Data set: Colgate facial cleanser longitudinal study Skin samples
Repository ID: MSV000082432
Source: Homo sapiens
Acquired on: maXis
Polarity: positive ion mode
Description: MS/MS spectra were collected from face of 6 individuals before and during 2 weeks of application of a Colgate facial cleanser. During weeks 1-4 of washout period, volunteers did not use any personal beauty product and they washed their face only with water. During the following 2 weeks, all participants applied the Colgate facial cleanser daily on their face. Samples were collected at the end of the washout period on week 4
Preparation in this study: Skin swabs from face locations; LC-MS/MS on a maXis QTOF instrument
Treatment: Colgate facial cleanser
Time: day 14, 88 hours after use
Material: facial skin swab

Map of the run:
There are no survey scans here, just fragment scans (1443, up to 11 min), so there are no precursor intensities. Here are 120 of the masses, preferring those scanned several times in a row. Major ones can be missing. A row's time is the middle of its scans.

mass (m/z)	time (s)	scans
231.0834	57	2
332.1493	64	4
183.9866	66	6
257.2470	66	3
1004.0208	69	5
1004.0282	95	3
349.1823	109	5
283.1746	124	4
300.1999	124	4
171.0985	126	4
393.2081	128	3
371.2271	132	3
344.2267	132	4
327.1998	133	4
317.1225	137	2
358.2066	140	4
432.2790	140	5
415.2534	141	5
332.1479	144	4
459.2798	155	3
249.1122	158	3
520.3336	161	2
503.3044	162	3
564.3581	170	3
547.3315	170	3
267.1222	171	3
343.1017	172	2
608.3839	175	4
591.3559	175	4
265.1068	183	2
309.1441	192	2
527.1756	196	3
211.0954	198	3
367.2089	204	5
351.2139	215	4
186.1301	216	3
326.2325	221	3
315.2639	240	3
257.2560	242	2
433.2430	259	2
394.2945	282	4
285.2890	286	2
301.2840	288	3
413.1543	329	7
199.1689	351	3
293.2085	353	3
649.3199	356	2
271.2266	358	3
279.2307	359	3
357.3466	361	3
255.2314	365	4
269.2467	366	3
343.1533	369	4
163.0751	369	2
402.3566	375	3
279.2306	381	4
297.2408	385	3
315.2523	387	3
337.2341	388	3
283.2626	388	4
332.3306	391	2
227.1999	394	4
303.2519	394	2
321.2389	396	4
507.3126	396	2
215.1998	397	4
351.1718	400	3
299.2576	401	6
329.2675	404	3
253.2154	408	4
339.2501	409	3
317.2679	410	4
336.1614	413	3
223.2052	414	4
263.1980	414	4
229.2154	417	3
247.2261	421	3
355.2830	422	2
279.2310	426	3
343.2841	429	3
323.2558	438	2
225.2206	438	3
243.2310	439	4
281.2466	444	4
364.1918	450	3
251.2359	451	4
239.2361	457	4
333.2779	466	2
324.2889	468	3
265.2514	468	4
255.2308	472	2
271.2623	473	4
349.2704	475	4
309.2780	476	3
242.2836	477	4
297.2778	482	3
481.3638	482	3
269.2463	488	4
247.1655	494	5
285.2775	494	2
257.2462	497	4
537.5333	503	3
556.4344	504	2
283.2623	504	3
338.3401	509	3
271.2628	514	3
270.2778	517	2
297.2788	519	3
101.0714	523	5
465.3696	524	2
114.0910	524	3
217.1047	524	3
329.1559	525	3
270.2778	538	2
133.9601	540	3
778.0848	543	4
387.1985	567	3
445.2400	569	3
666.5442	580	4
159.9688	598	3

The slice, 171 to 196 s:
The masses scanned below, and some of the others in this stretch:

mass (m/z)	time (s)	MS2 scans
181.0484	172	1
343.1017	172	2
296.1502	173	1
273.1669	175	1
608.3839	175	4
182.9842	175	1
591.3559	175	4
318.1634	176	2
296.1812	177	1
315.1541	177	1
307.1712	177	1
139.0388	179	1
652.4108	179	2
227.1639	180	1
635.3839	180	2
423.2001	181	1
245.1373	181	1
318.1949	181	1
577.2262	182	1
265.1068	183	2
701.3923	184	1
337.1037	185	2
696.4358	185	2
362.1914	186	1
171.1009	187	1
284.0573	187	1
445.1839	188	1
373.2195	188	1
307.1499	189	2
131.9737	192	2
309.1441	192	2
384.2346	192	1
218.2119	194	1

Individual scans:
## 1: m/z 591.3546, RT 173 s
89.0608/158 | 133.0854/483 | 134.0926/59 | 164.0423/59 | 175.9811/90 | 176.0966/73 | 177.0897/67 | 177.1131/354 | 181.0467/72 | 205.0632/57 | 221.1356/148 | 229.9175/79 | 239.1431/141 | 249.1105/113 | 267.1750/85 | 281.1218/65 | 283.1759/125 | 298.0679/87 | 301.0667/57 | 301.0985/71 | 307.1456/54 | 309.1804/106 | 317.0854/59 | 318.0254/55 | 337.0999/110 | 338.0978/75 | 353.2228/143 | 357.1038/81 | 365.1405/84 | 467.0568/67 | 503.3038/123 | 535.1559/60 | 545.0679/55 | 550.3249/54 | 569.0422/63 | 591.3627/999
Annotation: Likely HO-PEG13-OH, OCCOCCOCCOCCOCCOCCOCCOCCOCCOCCOCCOCCOCCO (C26H54O14, [M+H]+). Confidence 0.83. Likely class: Organooxygen compounds.
Structure candidates for C26H54O14 [M+H]+, most likely first:
- HO-PEG13-OH, OCCOCCOCCOCCOCCOCCOCCOCCOCCOCCOCCOCCOCCO, p=0.83
- something else, p=0.17
Fragment ions:
- 89.0608 C4H9O2+ (piece *CCOCCO)
- 133.0854 C6H13O3+ (piece *CCOCCOCCO)
- 177.0897 C11H13O2+
- 177.1131 C8H17O4+ (piece *CCOCCOCCOCCO)
- 205.0632 C15H9O+
- 239.1431 C17H19O+
- 249.1105 C14H17O4+
- 267.1750 C19H23O+
- 281.1218 C11H21O8+
- 283.1759 C12H27O7+ (piece *OCCOCCOCCOCCOCCOCCO)
- 317.0854 C13H17O9+
- 337.0999 C9H21O13+
- 503.3038 C22H47O12+ (piece *OCCOCCOCCOCCOCCOCCOCCOCCOCCOCCOCCO)
- 591.3627 C26H55O14+ (precursor)

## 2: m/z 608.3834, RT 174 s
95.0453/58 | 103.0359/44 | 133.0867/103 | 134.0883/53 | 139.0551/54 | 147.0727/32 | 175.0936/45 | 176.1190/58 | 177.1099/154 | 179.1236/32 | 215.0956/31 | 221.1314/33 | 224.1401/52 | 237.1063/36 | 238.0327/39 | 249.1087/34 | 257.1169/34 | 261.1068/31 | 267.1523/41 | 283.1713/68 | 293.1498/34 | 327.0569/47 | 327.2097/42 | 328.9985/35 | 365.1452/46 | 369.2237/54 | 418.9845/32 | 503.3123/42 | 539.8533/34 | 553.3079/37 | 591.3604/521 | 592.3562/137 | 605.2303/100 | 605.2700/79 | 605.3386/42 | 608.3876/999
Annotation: Appears at about the same time as scan 1, and together they fit one molecule, C26H54O14, as [M+H]+ there and [M+NH4]+ here. So this ion is probably C26H58NO14+.
Fragment ions:
- 133.0867 C6H13O3+
- 139.0551 C11H7+
- 221.1314 C17H17+
- 238.0327 C10H8NO6+
- 257.1169 C16H17O3+
- 327.2097 C25H27+
- 591.3604 C26H55O14+
- 592.3562 C25H54NO14+
- 608.3876 C26H58NO14+ (precursor)

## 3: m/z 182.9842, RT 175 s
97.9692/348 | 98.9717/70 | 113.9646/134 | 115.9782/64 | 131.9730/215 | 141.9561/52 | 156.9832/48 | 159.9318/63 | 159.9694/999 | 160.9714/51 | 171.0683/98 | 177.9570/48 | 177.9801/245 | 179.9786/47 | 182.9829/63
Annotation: Likely inorganic or metal-containing ion. Confidence 0.80.

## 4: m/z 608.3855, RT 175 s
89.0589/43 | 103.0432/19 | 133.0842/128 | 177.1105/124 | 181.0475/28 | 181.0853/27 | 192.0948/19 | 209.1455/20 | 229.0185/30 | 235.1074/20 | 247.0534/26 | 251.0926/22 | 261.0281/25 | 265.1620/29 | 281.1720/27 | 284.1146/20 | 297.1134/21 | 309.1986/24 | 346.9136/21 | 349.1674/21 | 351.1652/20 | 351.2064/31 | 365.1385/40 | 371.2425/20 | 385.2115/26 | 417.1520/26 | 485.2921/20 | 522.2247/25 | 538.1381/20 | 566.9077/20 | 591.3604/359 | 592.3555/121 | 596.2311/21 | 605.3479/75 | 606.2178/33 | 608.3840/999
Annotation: Appears at about the same time as scan 1, and together they fit one molecule, C26H54O14, as [M+H]+ there and [M+NH4]+ here. The ion is then C26H58NO14+.
Fragment ions:
- 89.0589 C4H9O2+
- 177.1105 C8H17O4+
- 181.0853 C10H13O3+
- 251.0926 C13H15O5+
- 265.1620 C12H25O6+
- 281.1720 C16H25O4+
- 284.1146 C13H18NO6+
- 297.1134 C18H17O4+
- 591.3604 C26H55O14+
- 592.3555 C25H54NO14+
- 608.3840 C26H58NO14+ (precursor)

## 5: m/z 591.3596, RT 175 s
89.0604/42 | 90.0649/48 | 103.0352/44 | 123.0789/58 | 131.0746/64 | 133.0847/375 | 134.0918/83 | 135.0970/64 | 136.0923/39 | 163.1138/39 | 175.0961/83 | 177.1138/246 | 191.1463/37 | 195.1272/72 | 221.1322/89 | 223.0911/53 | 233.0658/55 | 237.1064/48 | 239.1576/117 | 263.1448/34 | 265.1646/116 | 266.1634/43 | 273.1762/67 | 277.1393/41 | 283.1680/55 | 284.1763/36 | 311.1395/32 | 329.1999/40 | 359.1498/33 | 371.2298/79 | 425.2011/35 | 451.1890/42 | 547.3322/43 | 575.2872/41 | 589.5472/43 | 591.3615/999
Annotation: Likely HO-PEG13-OH, OCCOCCOCCOCCOCCOCCOCCOCCOCCOCCOCCOCCOCCO (C26H54O14, [M+H]+).

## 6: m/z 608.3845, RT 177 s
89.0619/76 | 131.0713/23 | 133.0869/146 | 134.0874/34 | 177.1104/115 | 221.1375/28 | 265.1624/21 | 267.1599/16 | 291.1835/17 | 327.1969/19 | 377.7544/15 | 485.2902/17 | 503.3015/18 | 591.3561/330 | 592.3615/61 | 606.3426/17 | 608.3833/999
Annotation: Comes out with scan 1, and together they fit one molecule, C26H54O14, as [M+H]+ there and [M+NH4]+ here. Likely HO-PEG13-OH, OCCOCCOCCOCCOCCOCCOCCOCCOCCOCCOCCOCCOCCO (C26H54O14, [M+NH4]+). Confidence 0.82. Likely class: Organooxygen compounds.
Structure candidates for C26H54O14 [M+NH4]+, most likely first:
- HO-PEG13-OH, OCCOCCOCCOCCOCCOCCOCCOCCOCCOCCOCCOCCOCCO, p=0.82
- something else, p=0.18
Fragment ions:
- 131.0713 C6H11O3+
- 133.0869 C6H13O3+ (piece *CCOCCOCCO)
- 177.1104 C8H17O4+ (piece *CCOCCOCCOCCO)
- 221.1375 C10H21O5+ (piece *CCOCCOCCOCCOCCO)
- 265.1624 C12H25O6+ (piece *CCOCCOCCOCCOCCOCCO)
- 267.1599 C15H23O4+
- 327.1969 C21H27O3+
- 503.3015 C22H47O12+ (piece *OCCOCCOCCOCCOCCOCCOCCOCCOCCOCCOCCO)
- 591.3561 C26H55O14+
- 608.3833 C26H58NO14+ (precursor)

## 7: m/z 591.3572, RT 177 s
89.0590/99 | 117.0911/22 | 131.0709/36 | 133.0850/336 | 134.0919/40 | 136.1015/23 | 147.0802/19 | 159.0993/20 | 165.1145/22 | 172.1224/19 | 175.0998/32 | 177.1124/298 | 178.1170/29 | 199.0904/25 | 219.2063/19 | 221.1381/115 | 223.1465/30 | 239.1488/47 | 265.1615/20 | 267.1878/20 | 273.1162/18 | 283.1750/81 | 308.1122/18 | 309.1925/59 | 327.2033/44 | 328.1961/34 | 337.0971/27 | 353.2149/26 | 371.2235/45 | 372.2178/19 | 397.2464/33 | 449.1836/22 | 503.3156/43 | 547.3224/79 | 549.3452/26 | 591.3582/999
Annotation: Likely HO-PEG13-OH, OCCOCCOCCOCCOCCOCCOCCOCCOCCOCCOCCOCCOCCO (C26H54O14, [M+H]+). Confidence 0.86. Likely class: Organooxygen compounds.
Structure candidates for C26H54O14 [M+H]+, most likely first:
- HO-PEG13-OH, OCCOCCOCCOCCOCCOCCOCCOCCOCCOCCOCCOCCOCCO, p=0.86
- something else, p=0.14
Fragment ions:
- 89.0590 C4H9O2+ (piece *CCOCCO)
- 117.0911 C6H13O2+
- 131.0709 C6H11O3+
- 133.0850 C6H13O3+ (piece *CCOCCOCCO)
- 147.0802 C10H11O+
- 177.1124 C8H17O4+ (piece *CCOCCOCCOCCO)
- 221.1381 C10H21O5+ (piece *CCOCCOCCOCCOCCO)
- 223.1465 C17H19+
- 239.1488 C10H23O6+ (piece *OCCOCCOCCOCCOCCO)
- 273.1162 C9H21O9+
- 283.1750 C12H27O7+ (piece *OCCOCCOCCOCCOCCOCCO)
- 309.1925 C14H29O7+ (piece *CCOCCOCCOCCOCCOCCOCCO)
- 327.2033 C14H31O8+ (piece *OCCOCCOCCOCCOCCOCCOCCO)
- 337.0971 C9H21O13+
- 353.2149 C16H33O8+ (piece *CCOCCOCCOCCOCCOCCOCCOCCO)
- 449.1836 C16H33O14+
- 591.3582 C26H55O14+ (precursor)

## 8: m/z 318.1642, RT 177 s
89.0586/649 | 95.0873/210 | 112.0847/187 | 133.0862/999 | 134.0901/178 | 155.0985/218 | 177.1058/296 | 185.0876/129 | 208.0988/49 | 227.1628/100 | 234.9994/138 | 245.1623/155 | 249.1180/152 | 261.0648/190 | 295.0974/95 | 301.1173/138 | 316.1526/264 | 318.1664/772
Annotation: Tentative composition C16H25NNaO4+. Another ion of the same compound would help confirm this.

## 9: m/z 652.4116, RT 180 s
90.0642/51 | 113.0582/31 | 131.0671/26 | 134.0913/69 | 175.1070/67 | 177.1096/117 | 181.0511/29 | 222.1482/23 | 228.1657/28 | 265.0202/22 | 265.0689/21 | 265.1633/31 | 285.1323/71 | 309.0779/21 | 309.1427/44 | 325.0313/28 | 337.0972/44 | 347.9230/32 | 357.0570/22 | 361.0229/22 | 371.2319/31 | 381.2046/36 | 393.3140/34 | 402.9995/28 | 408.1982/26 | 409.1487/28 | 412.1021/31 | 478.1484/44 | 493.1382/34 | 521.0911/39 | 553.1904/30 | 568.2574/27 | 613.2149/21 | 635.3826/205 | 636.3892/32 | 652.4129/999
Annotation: Ion formula C28H62NO15+; adduct and structure open. A better scan would help confirm this.

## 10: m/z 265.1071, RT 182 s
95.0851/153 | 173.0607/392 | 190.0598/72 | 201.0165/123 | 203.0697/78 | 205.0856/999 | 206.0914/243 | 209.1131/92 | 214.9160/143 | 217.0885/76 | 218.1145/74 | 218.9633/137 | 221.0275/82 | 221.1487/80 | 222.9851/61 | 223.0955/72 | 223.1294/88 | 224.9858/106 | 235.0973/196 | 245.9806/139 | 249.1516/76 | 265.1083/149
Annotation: Ion formula C14H17O5+; adduct and structure open. A better scan would help confirm this. Confidence 0.98.
Fragment ions:
- 95.0851 C7H11+
- 173.0607 C11H9O2+
- 203.0697 C12H11O3+
- 205.0856 C12H13O3+
- 223.0955 C12H15O4+
- 235.0973 C13H15O4+
- 265.1083 C14H17O5+ (precursor)

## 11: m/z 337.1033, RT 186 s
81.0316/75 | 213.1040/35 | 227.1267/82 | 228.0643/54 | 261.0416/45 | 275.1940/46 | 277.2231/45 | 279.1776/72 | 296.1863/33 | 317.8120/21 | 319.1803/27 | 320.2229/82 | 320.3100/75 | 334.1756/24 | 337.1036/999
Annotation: Tentative composition C18H18NaO5+. Another ion of the same compound would help confirm this.

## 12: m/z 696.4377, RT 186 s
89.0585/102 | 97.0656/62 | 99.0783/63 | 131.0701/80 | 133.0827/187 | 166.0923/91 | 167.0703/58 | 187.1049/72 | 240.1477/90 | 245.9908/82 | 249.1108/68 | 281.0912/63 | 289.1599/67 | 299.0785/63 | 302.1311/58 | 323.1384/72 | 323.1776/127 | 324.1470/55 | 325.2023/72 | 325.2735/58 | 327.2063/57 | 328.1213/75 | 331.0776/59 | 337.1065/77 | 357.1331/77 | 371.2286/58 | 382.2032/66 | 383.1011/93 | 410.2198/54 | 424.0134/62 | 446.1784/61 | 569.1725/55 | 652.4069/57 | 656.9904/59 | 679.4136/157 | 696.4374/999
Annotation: Ion formula C30H66NO16+; adduct and structure open. A better scan would help confirm this.

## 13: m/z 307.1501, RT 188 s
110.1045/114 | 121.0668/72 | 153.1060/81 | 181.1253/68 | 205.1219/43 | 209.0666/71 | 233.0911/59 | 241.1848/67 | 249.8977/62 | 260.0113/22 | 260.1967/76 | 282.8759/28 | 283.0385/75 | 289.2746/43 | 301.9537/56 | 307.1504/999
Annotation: Tentative composition C15H24NaO5+. A better scan would help confirm this.

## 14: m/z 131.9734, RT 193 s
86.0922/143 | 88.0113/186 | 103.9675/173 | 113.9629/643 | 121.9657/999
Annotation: Likely inorganic or metal-containing ion. A better scan would help confirm this. Confidence 0.75.

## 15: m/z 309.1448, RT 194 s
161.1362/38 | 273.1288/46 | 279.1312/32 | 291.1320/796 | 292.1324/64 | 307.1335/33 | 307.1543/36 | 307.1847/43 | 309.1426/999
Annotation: Tentative formulas, best first: C15H21N2O5+ 0.61. If right, neutral C15H20N2O5, [M+H]+. Assuming C15H21N2O5+: fragments: 291.1320 C15H19N2O4+, 279.1312 C14H19N2O4+. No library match.

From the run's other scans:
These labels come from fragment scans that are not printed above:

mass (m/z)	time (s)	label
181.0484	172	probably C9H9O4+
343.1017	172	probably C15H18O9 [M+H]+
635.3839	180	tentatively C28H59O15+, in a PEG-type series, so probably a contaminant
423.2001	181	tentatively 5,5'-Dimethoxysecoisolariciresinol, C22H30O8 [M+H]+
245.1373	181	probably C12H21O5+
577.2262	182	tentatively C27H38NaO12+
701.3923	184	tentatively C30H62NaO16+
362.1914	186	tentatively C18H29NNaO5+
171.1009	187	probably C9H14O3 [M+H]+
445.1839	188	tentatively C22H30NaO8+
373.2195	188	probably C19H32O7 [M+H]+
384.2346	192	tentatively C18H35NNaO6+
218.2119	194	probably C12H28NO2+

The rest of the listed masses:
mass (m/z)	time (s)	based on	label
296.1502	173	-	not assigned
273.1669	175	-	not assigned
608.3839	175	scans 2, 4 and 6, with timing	probably [M+NH4]+ of the molecule that gives 591.3559 (likely HO-PEG13-OH), usually a lab contaminant
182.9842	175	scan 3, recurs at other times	probably an inorganic or metal-containing ion (perhaps background, or a peak's tail)
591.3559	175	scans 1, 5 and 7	likely HO-PEG13-OH, C26H54O14 [M+H]+, usually a lab contaminant
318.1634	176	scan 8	tentatively C16H25NNaO4+
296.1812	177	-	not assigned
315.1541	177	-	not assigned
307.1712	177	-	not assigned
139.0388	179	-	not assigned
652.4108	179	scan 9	probably C28H62NO15+, in a PEG-type series, so probably a contaminant
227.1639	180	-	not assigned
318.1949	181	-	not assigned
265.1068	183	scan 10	probably C14H17O5+
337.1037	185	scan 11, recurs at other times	tentatively C18H18NaO5+ (perhaps background, or a peak's tail)
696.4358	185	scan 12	probably C30H66NO16+, in a PEG-type series, so probably a contaminant
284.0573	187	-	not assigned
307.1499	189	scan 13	tentatively C15H24NaO5+
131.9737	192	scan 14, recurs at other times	probably an inorganic or metal-containing ion (perhaps background, or a peak's tail)
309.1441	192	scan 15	not assigned

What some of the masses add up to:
- At 175 s, 2 masses probably come from one molecule, likely HO-PEG13-OH (C26H54O14), usually a lab contaminant: 591.3559 [M+H]+ and 608.3839 [M+NH4]+.